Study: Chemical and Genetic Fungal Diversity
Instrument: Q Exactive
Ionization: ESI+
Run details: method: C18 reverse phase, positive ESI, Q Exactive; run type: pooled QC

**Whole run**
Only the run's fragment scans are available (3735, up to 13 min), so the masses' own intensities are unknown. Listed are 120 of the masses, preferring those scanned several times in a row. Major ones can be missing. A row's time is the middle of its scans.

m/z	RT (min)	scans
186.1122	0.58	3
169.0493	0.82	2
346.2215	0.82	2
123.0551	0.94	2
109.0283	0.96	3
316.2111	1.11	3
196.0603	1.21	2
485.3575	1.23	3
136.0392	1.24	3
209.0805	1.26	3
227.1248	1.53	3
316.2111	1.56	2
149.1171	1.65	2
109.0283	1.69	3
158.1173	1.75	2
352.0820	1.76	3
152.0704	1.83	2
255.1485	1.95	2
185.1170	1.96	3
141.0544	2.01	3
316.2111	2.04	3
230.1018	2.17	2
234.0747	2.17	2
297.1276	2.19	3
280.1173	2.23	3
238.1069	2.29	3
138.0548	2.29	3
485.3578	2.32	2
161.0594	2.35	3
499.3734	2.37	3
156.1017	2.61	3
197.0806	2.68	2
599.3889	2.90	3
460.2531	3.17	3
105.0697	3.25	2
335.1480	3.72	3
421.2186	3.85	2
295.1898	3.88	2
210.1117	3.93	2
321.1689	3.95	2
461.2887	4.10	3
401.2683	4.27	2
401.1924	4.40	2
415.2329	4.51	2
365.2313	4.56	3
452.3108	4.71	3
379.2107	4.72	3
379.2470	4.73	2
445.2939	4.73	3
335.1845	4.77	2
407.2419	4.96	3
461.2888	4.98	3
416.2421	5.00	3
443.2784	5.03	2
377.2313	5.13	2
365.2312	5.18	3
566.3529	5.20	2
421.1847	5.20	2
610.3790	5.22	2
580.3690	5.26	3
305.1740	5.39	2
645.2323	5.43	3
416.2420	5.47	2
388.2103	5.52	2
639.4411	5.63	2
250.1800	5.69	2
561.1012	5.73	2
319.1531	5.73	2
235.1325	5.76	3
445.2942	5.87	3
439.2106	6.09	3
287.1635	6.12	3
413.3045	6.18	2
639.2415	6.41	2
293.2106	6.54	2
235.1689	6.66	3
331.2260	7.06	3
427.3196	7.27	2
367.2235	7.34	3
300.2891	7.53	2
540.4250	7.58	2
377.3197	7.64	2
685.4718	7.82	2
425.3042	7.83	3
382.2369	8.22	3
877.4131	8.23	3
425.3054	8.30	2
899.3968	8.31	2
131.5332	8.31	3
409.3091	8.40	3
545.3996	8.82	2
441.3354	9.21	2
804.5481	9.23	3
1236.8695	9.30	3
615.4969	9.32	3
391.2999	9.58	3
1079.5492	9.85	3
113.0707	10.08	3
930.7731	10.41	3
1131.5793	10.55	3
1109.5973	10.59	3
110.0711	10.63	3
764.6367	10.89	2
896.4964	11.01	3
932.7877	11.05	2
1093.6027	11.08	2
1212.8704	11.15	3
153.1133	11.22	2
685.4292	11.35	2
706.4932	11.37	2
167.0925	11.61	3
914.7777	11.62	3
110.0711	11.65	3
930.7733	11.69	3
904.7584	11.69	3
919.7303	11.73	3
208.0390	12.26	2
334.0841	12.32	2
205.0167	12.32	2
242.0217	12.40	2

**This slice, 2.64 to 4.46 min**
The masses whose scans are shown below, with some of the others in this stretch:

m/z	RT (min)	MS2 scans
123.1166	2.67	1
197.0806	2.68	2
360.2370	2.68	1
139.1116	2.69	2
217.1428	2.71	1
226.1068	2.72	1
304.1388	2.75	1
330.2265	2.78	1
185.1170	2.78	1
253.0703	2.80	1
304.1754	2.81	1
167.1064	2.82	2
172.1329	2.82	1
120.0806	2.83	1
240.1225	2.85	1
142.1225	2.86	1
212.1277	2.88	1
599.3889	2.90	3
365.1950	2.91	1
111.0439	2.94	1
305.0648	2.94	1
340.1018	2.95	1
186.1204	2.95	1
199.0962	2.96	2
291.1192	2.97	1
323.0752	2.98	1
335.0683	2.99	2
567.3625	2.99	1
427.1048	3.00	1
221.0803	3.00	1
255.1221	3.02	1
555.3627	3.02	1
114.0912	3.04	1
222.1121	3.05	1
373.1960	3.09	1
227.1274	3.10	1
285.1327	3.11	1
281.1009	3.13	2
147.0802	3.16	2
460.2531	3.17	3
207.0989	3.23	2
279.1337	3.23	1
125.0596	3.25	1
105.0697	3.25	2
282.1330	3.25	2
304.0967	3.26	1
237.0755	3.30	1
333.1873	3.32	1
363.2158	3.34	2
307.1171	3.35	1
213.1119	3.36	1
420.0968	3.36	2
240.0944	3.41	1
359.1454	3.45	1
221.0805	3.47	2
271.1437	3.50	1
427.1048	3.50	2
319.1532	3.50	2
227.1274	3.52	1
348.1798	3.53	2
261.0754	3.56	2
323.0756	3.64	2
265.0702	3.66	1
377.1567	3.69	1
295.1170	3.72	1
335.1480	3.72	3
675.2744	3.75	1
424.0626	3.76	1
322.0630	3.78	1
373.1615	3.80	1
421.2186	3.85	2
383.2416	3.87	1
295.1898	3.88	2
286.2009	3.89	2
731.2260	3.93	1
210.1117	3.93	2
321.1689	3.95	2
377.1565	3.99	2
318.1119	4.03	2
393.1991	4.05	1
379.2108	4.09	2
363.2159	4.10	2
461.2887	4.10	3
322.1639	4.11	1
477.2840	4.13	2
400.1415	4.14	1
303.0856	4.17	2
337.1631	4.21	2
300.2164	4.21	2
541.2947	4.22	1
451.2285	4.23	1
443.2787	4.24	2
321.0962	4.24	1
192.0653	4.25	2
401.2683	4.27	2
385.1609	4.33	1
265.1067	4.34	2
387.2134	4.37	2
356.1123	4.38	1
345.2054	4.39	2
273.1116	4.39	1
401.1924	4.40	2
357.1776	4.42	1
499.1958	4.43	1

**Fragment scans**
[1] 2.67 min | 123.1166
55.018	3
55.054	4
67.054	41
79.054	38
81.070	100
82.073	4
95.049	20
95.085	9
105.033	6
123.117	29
Composition C9H15+; not identified further. (p = 1.00).
Peaks:
  67.054: C5H7+ (loss of C4H8)
  79.054: C6H7+ (loss of C3H8)
  81.070: C6H9+ (loss of C3H6)
  95.085: C7H11+ (loss of C2H4)
  123.117: C9H15+ precursor

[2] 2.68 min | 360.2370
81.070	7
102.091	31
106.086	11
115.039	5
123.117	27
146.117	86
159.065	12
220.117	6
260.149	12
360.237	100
Ion C18H34NO6+, likely [M+H]+ of C18H33NO6; structure open. (p = 0.98).
Possible structures for C18H33NO6 [M+H]+ (probability):
  0.04 COC(=O)CCC(=O)OC1CC(C)(C)N(OCC(C)(C)O)C(C)(C)C1
  0.03 CC(C)(O)CON1C(C)(C)CC(OC(=O)CCCC(=O)O)CC1(C)C
  0.03 CC1(C)CC(O)CC(C)(C)N1CCOCCOC(=O)CCCC(=O)O (in silico)
  0.90 none of these
Peaks:
  81.070: C6H9+
  102.091: C5H12NO+
  106.086: C4H12NO2+
  115.039: C5H7O3+
  123.117: C9H15+
  146.117: C7H16NO2+
  159.065: C7H11O4+
  220.117: C9H18NO5+
  260.149: C12H22NO5+
  360.237: C18H34NO6+ precursor

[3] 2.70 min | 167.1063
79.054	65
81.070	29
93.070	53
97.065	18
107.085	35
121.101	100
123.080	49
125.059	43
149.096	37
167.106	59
Composition C10H15O2+; not identified further. (p = 1.00).
Peaks:
  79.054: C6H7+ (loss of C4H8O2)
  81.070: C6H9+ (loss of C4H6O2)
  93.070: C7H9+ (loss of C3H6O2)
  97.065: C6H9O+ (loss of C4H6O)
  107.085: C8H11+ (loss of C2H4O2)
  121.101: C9H13+ (loss of CH2O2)
  123.080: C8H11O+ (loss of C2H4O)
  125.059: C7H9O2+ (loss of C3H6)
  149.096: C10H13O+ (loss of H2O)
  167.106: C10H15O2+ precursor

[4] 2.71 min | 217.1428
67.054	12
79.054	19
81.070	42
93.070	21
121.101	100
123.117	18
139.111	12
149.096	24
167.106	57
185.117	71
Ion C11H21O4+, likely [M+H]+ of C11H20O4; structure open. (p = 0.97).
Peaks:
  67.054: C5H7+
  79.054: C6H7+
  81.070: C6H9+
  93.070: C7H9+
  121.101: C9H13+
  123.117: C9H15+ (loss of C2H6O4)
  139.111: C9H15O+ (loss of C2H6O3)
  149.096: C10H13O+
  167.106: C10H15O2+
  185.117: C10H17O3+ (loss of CH4O)

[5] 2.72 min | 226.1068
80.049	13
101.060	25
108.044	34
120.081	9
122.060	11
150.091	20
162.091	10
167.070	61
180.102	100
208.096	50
Ion C11H16NO4+, likely [M+H]+ of C11H15NO4; structure open. (p = 0.99).
Possible structures for C11H15NO4 [M+H]+ (probability):
  0.11 5-[2-formyl-5-(hydroxymethyl)pyrrol-1-yl]pentanoic acid, O=Cc1ccc(CO)n1CCCCC(=O)O (in silico)
  0.89 none of these
Peaks:
  80.049: C5H6N+
  101.060: C5H9O2+
  108.044: C6H6NO+
  120.081: C8H10N+
  122.060: C7H8NO+
  150.091: C9H12NO+ (loss of C2H4O3)
  162.091: C10H12NO+ (loss of CH2O2 + H2O)
  167.070: C9H11O3+ (loss of C2H5NO)
  180.102: C10H14NO2+ (loss of CH2O2)
  208.096: C11H14NO3+ (loss of H2O)

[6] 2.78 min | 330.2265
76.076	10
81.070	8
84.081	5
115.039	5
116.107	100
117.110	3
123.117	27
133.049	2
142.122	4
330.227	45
Ion C17H32NO5+, likely [M+H]+ of C17H31NO5; structure open. (p = 0.97). Likely class: Fatty Acyls.
Possible structures for C17H31NO5 [M+H]+ (probability):
  0.09 COCCN1C(C)(C)CC(OC(=O)CCCC(=O)O)CC1(C)C (in silico)
  0.06 COCCN1C(C)(C)CC(OC(=O)CCC(=O)OC)CC1(C)C (in silico)
  0.85 none of these
Peaks:
  76.076: C3H10NO+
  81.070: C6H9+
  84.081: C5H10N+
  115.039: C5H7O3+
  116.107: C6H14NO+
  123.117: C9H15+
  142.122: C8H16NO+
  330.227: C17H32NO5+ precursor

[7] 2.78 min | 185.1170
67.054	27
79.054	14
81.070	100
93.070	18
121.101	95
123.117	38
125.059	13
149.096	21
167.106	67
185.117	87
Ion C10H17O3+, likely [M+H]+ of C10H16O3; structure open. (p = 0.94).
Peaks:
  67.054: C5H7+
  79.054: C6H7+
  81.070: C6H9+
  93.070: C7H9+ (loss of C3H8O3)
  121.101: C9H13+ (loss of CH2O2 + H2O)
  123.117: C9H15+ (loss of CH2O3)
  125.059: C7H9O2+ (loss of C3H8O)
  149.096: C10H13O+ (loss of 2 H2O)
  167.106: C10H15O2+ (loss of H2O)
  185.117: C10H17O3+ precursor

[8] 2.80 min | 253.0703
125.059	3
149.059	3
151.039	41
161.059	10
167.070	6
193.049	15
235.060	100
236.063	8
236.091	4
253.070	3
Ion C12H13O6+, likely [M+H]+ of C12H12O6; structure open. (p = 0.99).
Possible structures for C12H12O6 [M+H]+ (probability):
  0.10 Cc1cc(O)cc2c1C(=O)CC(O)(CC(=O)O)O2 (in silico)
  0.06 5-(2,4-dihydroxy-6-methylphenyl)-3,5-dioxopentanoic acid, Cc1cc(O)cc(O)c1C(=O)CC(=O)CC(=O)O
  0.06 CC1(O)CC(=O)c2c(CC(=O)O)cc(O)cc2O1 (in silico)
  0.78 none of these
Peaks:
  151.039: C8H7O3+
  161.059: C10H9O2+ (loss of C2H4O4)
  167.070: C9H11O3+ (loss of C3H2O3)
  193.049: C10H9O4+ (loss of C2H4O2)
  235.060: C12H11O5+ (loss of H2O)
  253.070: C12H13O6+ precursor

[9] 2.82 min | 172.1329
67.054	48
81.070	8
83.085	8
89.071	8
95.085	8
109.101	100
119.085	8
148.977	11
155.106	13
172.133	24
Composition C9H18NO2+; not identified further. (p = 1.00).
Peaks:
  67.054: C5H7+
  81.070: C6H9+ (loss of C3H9NO2)
  83.085: C6H11+ (loss of C3H7NO2)
  95.085: C7H11+ (loss of C2H7NO2)
  109.101: C8H13+ (loss of CH5NO2)
  119.085: C9H11+ (loss of 2 H2O + NH3)
  155.106: C9H15O2+ (loss of NH3)
  172.133: C9H18NO2+ precursor

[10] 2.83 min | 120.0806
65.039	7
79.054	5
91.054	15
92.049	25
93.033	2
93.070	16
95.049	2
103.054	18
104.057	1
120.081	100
Composition C8H10N+; not identified further. (p = 1.00).
Peaks:
  65.039: C5H5+ (loss of C3H5N)
  79.054: C6H7+ (loss of C2H3N)
  91.054: C7H7+ (loss of CH3N)
  92.049: C6H6N+ (loss of C2H4)
  93.070: C7H9+ (loss of HCN)
  103.054: C8H7+ (loss of NH3)
  120.081: C8H10N+ precursor

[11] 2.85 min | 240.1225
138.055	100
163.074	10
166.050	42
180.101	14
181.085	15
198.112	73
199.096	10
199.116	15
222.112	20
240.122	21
Ion C12H18NO4+, likely [M+H]+ of C12H17NO4; structure open. (p = 0.97).
Peaks:
  138.055: C7H8NO2+
  163.074: C10H11O2+ (loss of C2H7NO2)
  166.050: C8H8NO3+ (loss of C4H10O)
  180.101: C10H14NO2+ (loss of C2H4O2)
  181.085: C10H13O3+ (loss of C2H5NO)
  198.112: C10H16NO3+ (loss of C2H2O)
  199.096: C10H15O4+ (loss of C2H3N)
  222.112: C12H16NO3+ (loss of H2O)
  240.122: C12H18NO4+ precursor

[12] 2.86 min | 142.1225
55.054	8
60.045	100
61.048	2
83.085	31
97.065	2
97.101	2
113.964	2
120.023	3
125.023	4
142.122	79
Ion C8H16NO+, likely [M+H]+ of C8H15NO; structure open. (p = 0.93).
Possible structures for C8H15NO [M+H]+ (probability):
  0.47 N-Cyclohexylacetamide, CC(=O)NC1CCCCC1
  0.53 none of these
Peaks:
  55.054: C4H7+ (loss of C4H9NO)
  60.045: C2H6NO+ (loss of C6H10)
  83.085: C6H11+ (loss of C2H5NO)
  142.122: C8H16NO+ precursor

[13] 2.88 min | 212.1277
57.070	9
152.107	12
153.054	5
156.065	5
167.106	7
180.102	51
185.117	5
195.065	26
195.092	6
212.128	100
Ion C11H18NO3+, likely [M+H]+ of C11H17NO3; structure open. (p = 0.84).
Peaks:
  57.070: C4H9+
  152.107: C9H14NO+ (loss of C2H4O2)
  153.054: C8H9O3+ (loss of C3H9N)
  156.065: C7H10NO3+ (loss of C4H8)
  167.106: C10H15O2+ (loss of CH3NO)
  180.102: C10H14NO2+ (loss of CH4O)
  185.117: C10H17O3+ (loss of HCN)
  212.128: C11H18NO3+ precursor

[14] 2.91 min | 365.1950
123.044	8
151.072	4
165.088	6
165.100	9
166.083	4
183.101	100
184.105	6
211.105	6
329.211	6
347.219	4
Tentative composition C20H29O6+. (p = 0.71).
Peaks:
  123.044: C7H7O2+
  183.101: C10H15O3+

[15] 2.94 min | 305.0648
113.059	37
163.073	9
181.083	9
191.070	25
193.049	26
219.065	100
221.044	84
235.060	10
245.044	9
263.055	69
Composition C15H13O7+; not identified further. (p = 1.00).
Peaks:
  191.070: C11H11O3+
  193.049: C10H9O4+
  219.065: C12H11O4+ (loss of C3H2O3)
  221.044: C11H9O5+ (loss of C4H4O2)
  235.060: C12H11O5+ (loss of C3H2O2)
  245.044: C13H9O5+ (loss of C2H4O2)
  263.055: C13H11O6+ (loss of C2H2O)

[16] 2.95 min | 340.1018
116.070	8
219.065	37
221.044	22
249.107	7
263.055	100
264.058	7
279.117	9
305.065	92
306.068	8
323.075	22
Composition C15H18NO8+; not identified further. (p = 1.00).
Peaks:
  219.065: C12H11O4+
  221.044: C11H9O5+
  263.055: C13H11O6+ (loss of C2H7NO2)
  305.065: C15H13O7+ (loss of H2O + NH3)
  323.075: C15H15O8+ (loss of NH3)

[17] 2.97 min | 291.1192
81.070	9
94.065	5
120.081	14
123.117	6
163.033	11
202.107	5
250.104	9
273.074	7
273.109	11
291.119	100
Losses from the precursor: H2O to 273.109. Low-mass fragments fit 123.117 C9H15+, 94.065 C6H8N+, 81.070 C6H9+.

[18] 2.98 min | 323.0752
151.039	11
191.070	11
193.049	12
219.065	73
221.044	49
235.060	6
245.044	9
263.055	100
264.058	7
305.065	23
Composition C15H15O8+; not identified further. (p = 1.00).
Peaks:
  151.039: C8H7O3+
  191.070: C11H11O3+
  193.049: C10H9O4+
  219.065: C12H11O4+
  221.044: C11H9O5+
  235.060: C12H11O5+ (loss of C3H4O3)
  245.044: C13H9O5+ (loss of C2H6O3)
  263.055: C13H11O6+ (loss of C2H4O2)
  305.065: C15H13O7+ (loss of H2O)

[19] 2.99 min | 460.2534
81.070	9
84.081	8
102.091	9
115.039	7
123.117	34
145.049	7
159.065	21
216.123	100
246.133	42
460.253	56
Tentative composition C22H38NO9+. (p = 0.87).
Peaks:
  81.070: C6H9+
  84.081: C5H10N+
  102.091: C5H12NO+
  115.039: C5H7O3+
  123.117: C9H15+
  145.049: C6H9O4+
  159.065: C7H11O4+
  216.123: C10H18NO4+
  246.133: C11H20NO5+
  460.253: C22H38NO9+ precursor

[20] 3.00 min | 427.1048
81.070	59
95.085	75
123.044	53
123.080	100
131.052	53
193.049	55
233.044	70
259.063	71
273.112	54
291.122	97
Composition C19H23O9S+; not identified further. (p = 0.99). Likely class: Macrolides and analogues.
Peaks:
  81.070: C6H9+
  95.085: C7H11+
  123.044: C7H7O2+
  123.080: C8H11O+
  131.052: C6H11OS+
  193.049: C10H9O4+
  233.044: C12H9O5+
  259.063: C11H15O5S+
  273.112: C16H17O4+
  291.122: C16H19O5+

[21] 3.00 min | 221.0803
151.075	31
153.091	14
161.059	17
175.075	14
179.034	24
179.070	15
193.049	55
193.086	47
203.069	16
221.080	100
Composition C12H13O4+; not identified further. (p = 0.99).
Peaks:
  151.075: C9H11O2+ (loss of C3H2O2)
  161.059: C10H9O2+ (loss of C2H4O2)
  175.075: C11H11O2+ (loss of CH2O2)
  179.034: C9H7O4+ (loss of C3H6)
  179.070: C10H11O3+ (loss of C2H2O)
  193.049: C10H9O4+ (loss of C2H4)
  193.086: C11H13O3+ (loss of CO)
  203.069: C12H11O3+ (loss of H2O)
  221.080: C12H13O4+ precursor

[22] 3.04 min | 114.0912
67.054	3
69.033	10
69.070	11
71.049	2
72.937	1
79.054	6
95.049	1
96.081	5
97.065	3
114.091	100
Composition C6H12NO+; not identified further. (p = 1.00).
Peaks:
  67.054: C5H7+ (loss of CH5NO)
  69.033: C4H5O+ (loss of C2H7N)
  69.070: C5H9+ (loss of CH3NO)
  71.049: C4H7O+ (loss of C2H5N)
  79.054: C6H7+ (loss of H2O + NH3)
  96.081: C6H10N+ (loss of H2O)
  97.065: C6H9O+ (loss of NH3)
  114.091: C6H12NO+ precursor

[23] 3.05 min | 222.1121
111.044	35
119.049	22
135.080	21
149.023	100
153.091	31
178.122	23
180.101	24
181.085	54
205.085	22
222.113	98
Composition C12H16NO3+; not identified further. (p = 1.00).
Peaks:
  111.044: C6H7O2+
  119.049: C8H7O+
  135.080: C9H11O+ (loss of C3H5NO2)
  149.023: C8H5O3+ (loss of C4H11N)
  153.091: C9H13O2+ (loss of C3H3NO)
  178.122: C11H16NO+ (loss of CO2)
  180.101: C10H14NO2+ (loss of C2H2O)
  181.085: C10H13O3+ (loss of C2H3N)
  205.085: C12H13O3+ (loss of NH3)
  222.113: C12H16NO3+ precursor

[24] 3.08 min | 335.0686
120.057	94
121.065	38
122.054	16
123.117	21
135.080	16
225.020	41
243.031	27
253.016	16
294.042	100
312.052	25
Tentative formulas, best first: C15H15N2O5S+ 0.60; C18H12ClN4O+ 0.40. Top candidate: [M+H]+ of C15H14N2O5S. Under C15H15N2O5S+: fragment formulas: 294.042 C13H12NO5S+, 253.016 C11H9O5S+, 243.031 C10H11O5S+, 225.020 C10H9O4S+, 135.080 C9H11O+, 121.065 C8H9O+.

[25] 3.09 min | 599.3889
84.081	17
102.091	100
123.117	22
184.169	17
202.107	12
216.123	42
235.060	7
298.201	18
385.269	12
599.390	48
Tentative formulas, best first: C31H55N2O9+ 0.65. Under C31H55N2O9+: fragment formulas: 385.269 C20H37N2O5+, 298.201 C16H28NO4+, 235.060 C12H11O5+, 216.123 C10H18NO4+, 202.107 C9H16NO4+, 184.169 C11H22NO+, 123.117 C9H15+, 102.091 C5H12NO+, 84.081 C5H10N+.

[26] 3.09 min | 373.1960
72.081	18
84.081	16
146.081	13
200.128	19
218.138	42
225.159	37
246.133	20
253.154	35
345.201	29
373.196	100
Ion C17H29N2O7+, likely [M+H]+ of C17H28N2O7; structure open. (p = 0.85).
Peaks:
  72.081: C4H10N+
  84.081: C5H10N+
  146.081: C6H12NO3+
  200.128: C10H18NO3+
  218.138: C10H20NO4+
  225.159: C12H21N2O2+
  246.133: C11H20NO5+
  253.154: C13H21N2O3+
  345.201: C16H29N2O6+ (loss of CO)
  373.196: C17H29N2O7+ precursor

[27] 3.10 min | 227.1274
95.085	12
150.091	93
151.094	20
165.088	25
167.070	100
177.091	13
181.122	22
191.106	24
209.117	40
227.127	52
Ion C12H19O4+, likely [M+H]+ of C12H18O4; structure open. (p = 0.97).
Peaks:
  95.085: C7H11+
  167.070: C9H11O3+ (loss of C3H8O)
  177.091: C11H13O2+
  181.122: C11H17O2+ (loss of CH2O2)
  191.106: C12H15O2+ (loss of 2 H2O)
  209.117: C12H17O3+ (loss of H2O)
  227.127: C12H19O4+ precursor

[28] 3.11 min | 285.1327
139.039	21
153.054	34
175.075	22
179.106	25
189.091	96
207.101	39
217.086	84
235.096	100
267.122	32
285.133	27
Ion C14H21O6+, likely [M+H]+ of C14H20O6; structure open. (p = 0.97).
Peaks:
  139.039: C7H7O3+
  153.054: C8H9O3+
  175.075: C11H11O2+
  179.106: C11H15O2+
  189.091: C12H13O2+
  207.101: C12H15O3+ (loss of C2H6O3)
  217.086: C13H13O3+
  235.096: C13H15O4+
  267.122: C14H19O5+ (loss of H2O)
  285.133: C14H21O6+ precursor

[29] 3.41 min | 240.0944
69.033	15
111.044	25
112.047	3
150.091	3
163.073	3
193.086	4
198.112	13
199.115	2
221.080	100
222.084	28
Ion C12H15O5+, likely [M+H]+ of C12H14O5; structure open. The selected precursor is its M+1 isotope peak. (p = 0.92)

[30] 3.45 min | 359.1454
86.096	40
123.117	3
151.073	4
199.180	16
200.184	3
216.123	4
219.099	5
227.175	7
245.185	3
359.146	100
Tentative formulas, best first: C16H27N2O3S2+ 0.09. Low-mass fragments fit 123.117 C9H15+, 86.096 C5H12N+.

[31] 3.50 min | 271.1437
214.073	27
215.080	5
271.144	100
[M+H]+ of C16H18N2O2, probably Quinolactacin A, CCC(C)C1N=C(O)c2c1n(C)c1ccccc1c2=O. (p = 0.89).
Possible structures for C16H18N2O2 [M+H]+ (probability):
  0.89 Quinolactacin A, CCC(C)C1N=C(O)c2c1n(C)c1ccccc1c2=O
  0.03 Quinolactacin E, CC(C)CC1NC(=O)c2c1n(C)c1ccccc1c2=O
  0.08 none of these
Peaks:
  214.073: C12H10N2O2+•
  271.144: C16H19N2O2+ precursor

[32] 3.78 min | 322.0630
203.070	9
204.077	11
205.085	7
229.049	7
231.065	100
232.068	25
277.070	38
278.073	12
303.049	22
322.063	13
Ion C15H13O8+, likely [M+H]+ of C15H12O8; structure open. The selected precursor is its M+1 isotope peak. (p = 0.86)

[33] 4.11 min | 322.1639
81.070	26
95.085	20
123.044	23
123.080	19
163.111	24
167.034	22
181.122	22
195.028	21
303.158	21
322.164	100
Ion C17H24NO5+, likely [M+H]+ of C17H23NO5; structure open. A better scan would help confirm this. (p = 0.77).
Peaks:
  81.070: C6H9+
  95.085: C7H11+
  123.044: C7H7O2+
  123.080: C8H11O+
  163.111: C11H15O+
  167.034: C8H7O4+
  181.122: C11H17O2+
  195.028: C9H7O5+
  322.164: C17H24NO5+ precursor

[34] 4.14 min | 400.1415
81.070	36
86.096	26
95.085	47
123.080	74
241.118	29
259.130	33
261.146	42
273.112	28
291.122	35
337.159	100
Composition C18H26NO7S+; not identified further. A better scan would help confirm this. (p = 0.98).
Peaks:
  81.070: C6H9+
  95.085: C7H11+
  123.080: C8H11O+
  273.112: C16H17O4+
  291.122: C16H19O5+

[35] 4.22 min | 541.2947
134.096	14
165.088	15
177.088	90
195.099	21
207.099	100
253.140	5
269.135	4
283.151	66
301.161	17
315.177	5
Tentative composition C26H46NaO10+. A better scan would help confirm this. (p = 0.53).
Peaks:
  165.088: C8H14NaO2+
  177.088: C9H14NaO2+
  195.099: C9H16NaO3+
  207.099: C10H16NaO3+
  253.140: C12H22NaO4+
  269.135: C12H22NaO5+
  283.151: C13H24NaO5+
  301.161: C13H26NaO6+
  315.177: C14H28NaO6+

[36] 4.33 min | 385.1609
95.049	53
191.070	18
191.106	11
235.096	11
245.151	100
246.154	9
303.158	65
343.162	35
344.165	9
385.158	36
Tentative composition C20H26NaO6+. (p = 0.56).
Peaks:
  95.049: C6H7O+
  191.070: C11H11O3+
  191.106: C12H15O2+
  235.096: C13H15O4+
  245.151: C14H22NaO2+
  303.158: C18H23O4+ (loss of C2H3NaO2)
  385.158: C20H26NaO6+ precursor

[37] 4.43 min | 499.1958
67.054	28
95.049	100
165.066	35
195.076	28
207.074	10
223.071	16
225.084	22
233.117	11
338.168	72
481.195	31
Tentative composition C28H27N4O5+. A better scan would help confirm this. (p = 0.73).
Peaks:
  67.054: C5H7+
  95.049: C6H7O+
  165.066: C8H9N2O2+
  195.076: C9H11N2O3+
  223.071: C10H11N2O4+
  233.117: C14H17O3+

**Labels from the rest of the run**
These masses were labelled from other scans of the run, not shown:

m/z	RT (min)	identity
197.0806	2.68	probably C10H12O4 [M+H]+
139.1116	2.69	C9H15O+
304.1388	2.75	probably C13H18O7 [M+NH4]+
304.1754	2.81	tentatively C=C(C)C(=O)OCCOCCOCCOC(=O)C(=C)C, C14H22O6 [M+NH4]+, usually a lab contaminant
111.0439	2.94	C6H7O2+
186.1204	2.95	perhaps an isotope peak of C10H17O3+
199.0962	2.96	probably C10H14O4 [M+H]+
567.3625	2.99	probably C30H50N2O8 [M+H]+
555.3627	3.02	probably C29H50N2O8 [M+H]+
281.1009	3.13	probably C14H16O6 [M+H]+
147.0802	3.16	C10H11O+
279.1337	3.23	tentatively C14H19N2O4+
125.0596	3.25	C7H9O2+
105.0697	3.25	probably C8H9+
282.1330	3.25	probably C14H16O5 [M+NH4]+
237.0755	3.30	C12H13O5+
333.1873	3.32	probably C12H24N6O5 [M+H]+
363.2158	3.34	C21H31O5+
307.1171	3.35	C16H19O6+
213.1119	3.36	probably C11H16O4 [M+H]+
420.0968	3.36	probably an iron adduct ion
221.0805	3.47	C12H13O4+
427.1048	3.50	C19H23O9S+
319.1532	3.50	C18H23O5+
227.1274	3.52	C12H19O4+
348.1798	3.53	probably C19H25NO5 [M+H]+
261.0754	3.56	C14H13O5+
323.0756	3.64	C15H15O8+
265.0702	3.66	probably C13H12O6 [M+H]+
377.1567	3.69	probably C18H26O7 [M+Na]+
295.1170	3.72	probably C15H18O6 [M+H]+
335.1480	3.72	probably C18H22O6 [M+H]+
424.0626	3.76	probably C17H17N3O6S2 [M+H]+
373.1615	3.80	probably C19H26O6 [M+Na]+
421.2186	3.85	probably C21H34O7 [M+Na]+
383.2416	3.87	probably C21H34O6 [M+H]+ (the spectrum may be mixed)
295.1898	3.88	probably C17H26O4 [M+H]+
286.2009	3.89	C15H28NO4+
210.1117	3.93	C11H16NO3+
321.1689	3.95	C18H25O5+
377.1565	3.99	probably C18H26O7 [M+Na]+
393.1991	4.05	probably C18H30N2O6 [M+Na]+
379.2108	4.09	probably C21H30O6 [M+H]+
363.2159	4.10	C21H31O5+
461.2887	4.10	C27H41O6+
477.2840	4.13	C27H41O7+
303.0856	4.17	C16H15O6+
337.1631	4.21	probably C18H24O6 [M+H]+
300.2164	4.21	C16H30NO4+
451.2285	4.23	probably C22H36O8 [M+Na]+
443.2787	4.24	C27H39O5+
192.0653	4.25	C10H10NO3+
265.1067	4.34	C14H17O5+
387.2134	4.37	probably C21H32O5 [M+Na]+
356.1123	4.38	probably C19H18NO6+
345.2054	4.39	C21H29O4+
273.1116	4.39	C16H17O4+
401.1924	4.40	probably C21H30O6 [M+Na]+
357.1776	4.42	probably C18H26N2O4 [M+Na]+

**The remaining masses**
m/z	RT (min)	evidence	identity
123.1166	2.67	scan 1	C9H15+
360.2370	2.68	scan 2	probably C18H33NO6 [M+H]+
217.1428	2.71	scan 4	probably C11H20O4 [M+H]+
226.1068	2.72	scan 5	probably C11H15NO4 [M+H]+
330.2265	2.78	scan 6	probably C17H31NO5 [M+H]+
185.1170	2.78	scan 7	probably C10H16O3 [M+H]+
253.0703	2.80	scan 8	probably C12H12O6 [M+H]+
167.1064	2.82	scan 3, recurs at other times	C10H15O2+ (perhaps background, or a peak's tail)
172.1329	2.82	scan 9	C9H18NO2+
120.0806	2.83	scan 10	C8H10N+
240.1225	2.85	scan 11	probably C12H17NO4 [M+H]+
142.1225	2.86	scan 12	probably C8H15NO [M+H]+
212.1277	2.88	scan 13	probably C11H17NO3 [M+H]+
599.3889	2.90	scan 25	unknown
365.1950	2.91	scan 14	tentatively C20H29O6+
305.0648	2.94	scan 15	C15H13O7+
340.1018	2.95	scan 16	C15H18NO8+
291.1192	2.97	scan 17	unknown
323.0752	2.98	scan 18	C15H15O8+
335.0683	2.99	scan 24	unknown
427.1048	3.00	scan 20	C19H23O9S+
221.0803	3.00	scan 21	C12H13O4+
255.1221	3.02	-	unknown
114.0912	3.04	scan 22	C6H12NO+
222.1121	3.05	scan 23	C12H16NO3+
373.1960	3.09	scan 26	probably C17H28N2O7 [M+H]+
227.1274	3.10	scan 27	probably C12H18O4 [M+H]+
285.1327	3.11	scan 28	probably C14H20O6 [M+H]+
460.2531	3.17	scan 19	tentatively C22H38NO9+
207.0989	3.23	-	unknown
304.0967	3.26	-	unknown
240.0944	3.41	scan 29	perhaps an isotope peak of C12H15O5+
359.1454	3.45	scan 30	unknown
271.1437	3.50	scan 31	likely Quinolactacin A, C16H18N2O2 [M+H]+
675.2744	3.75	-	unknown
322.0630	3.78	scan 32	perhaps an isotope peak of C15H13O8+
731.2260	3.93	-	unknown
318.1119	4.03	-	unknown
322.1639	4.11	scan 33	probably C17H23NO5 [M+H]+
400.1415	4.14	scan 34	probably C18H26NO7S+
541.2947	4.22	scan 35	tentatively C26H46NaO10+
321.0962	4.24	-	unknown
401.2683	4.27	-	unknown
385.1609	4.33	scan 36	tentatively C20H26NaO6+
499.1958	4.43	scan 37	tentatively C28H27N4O5+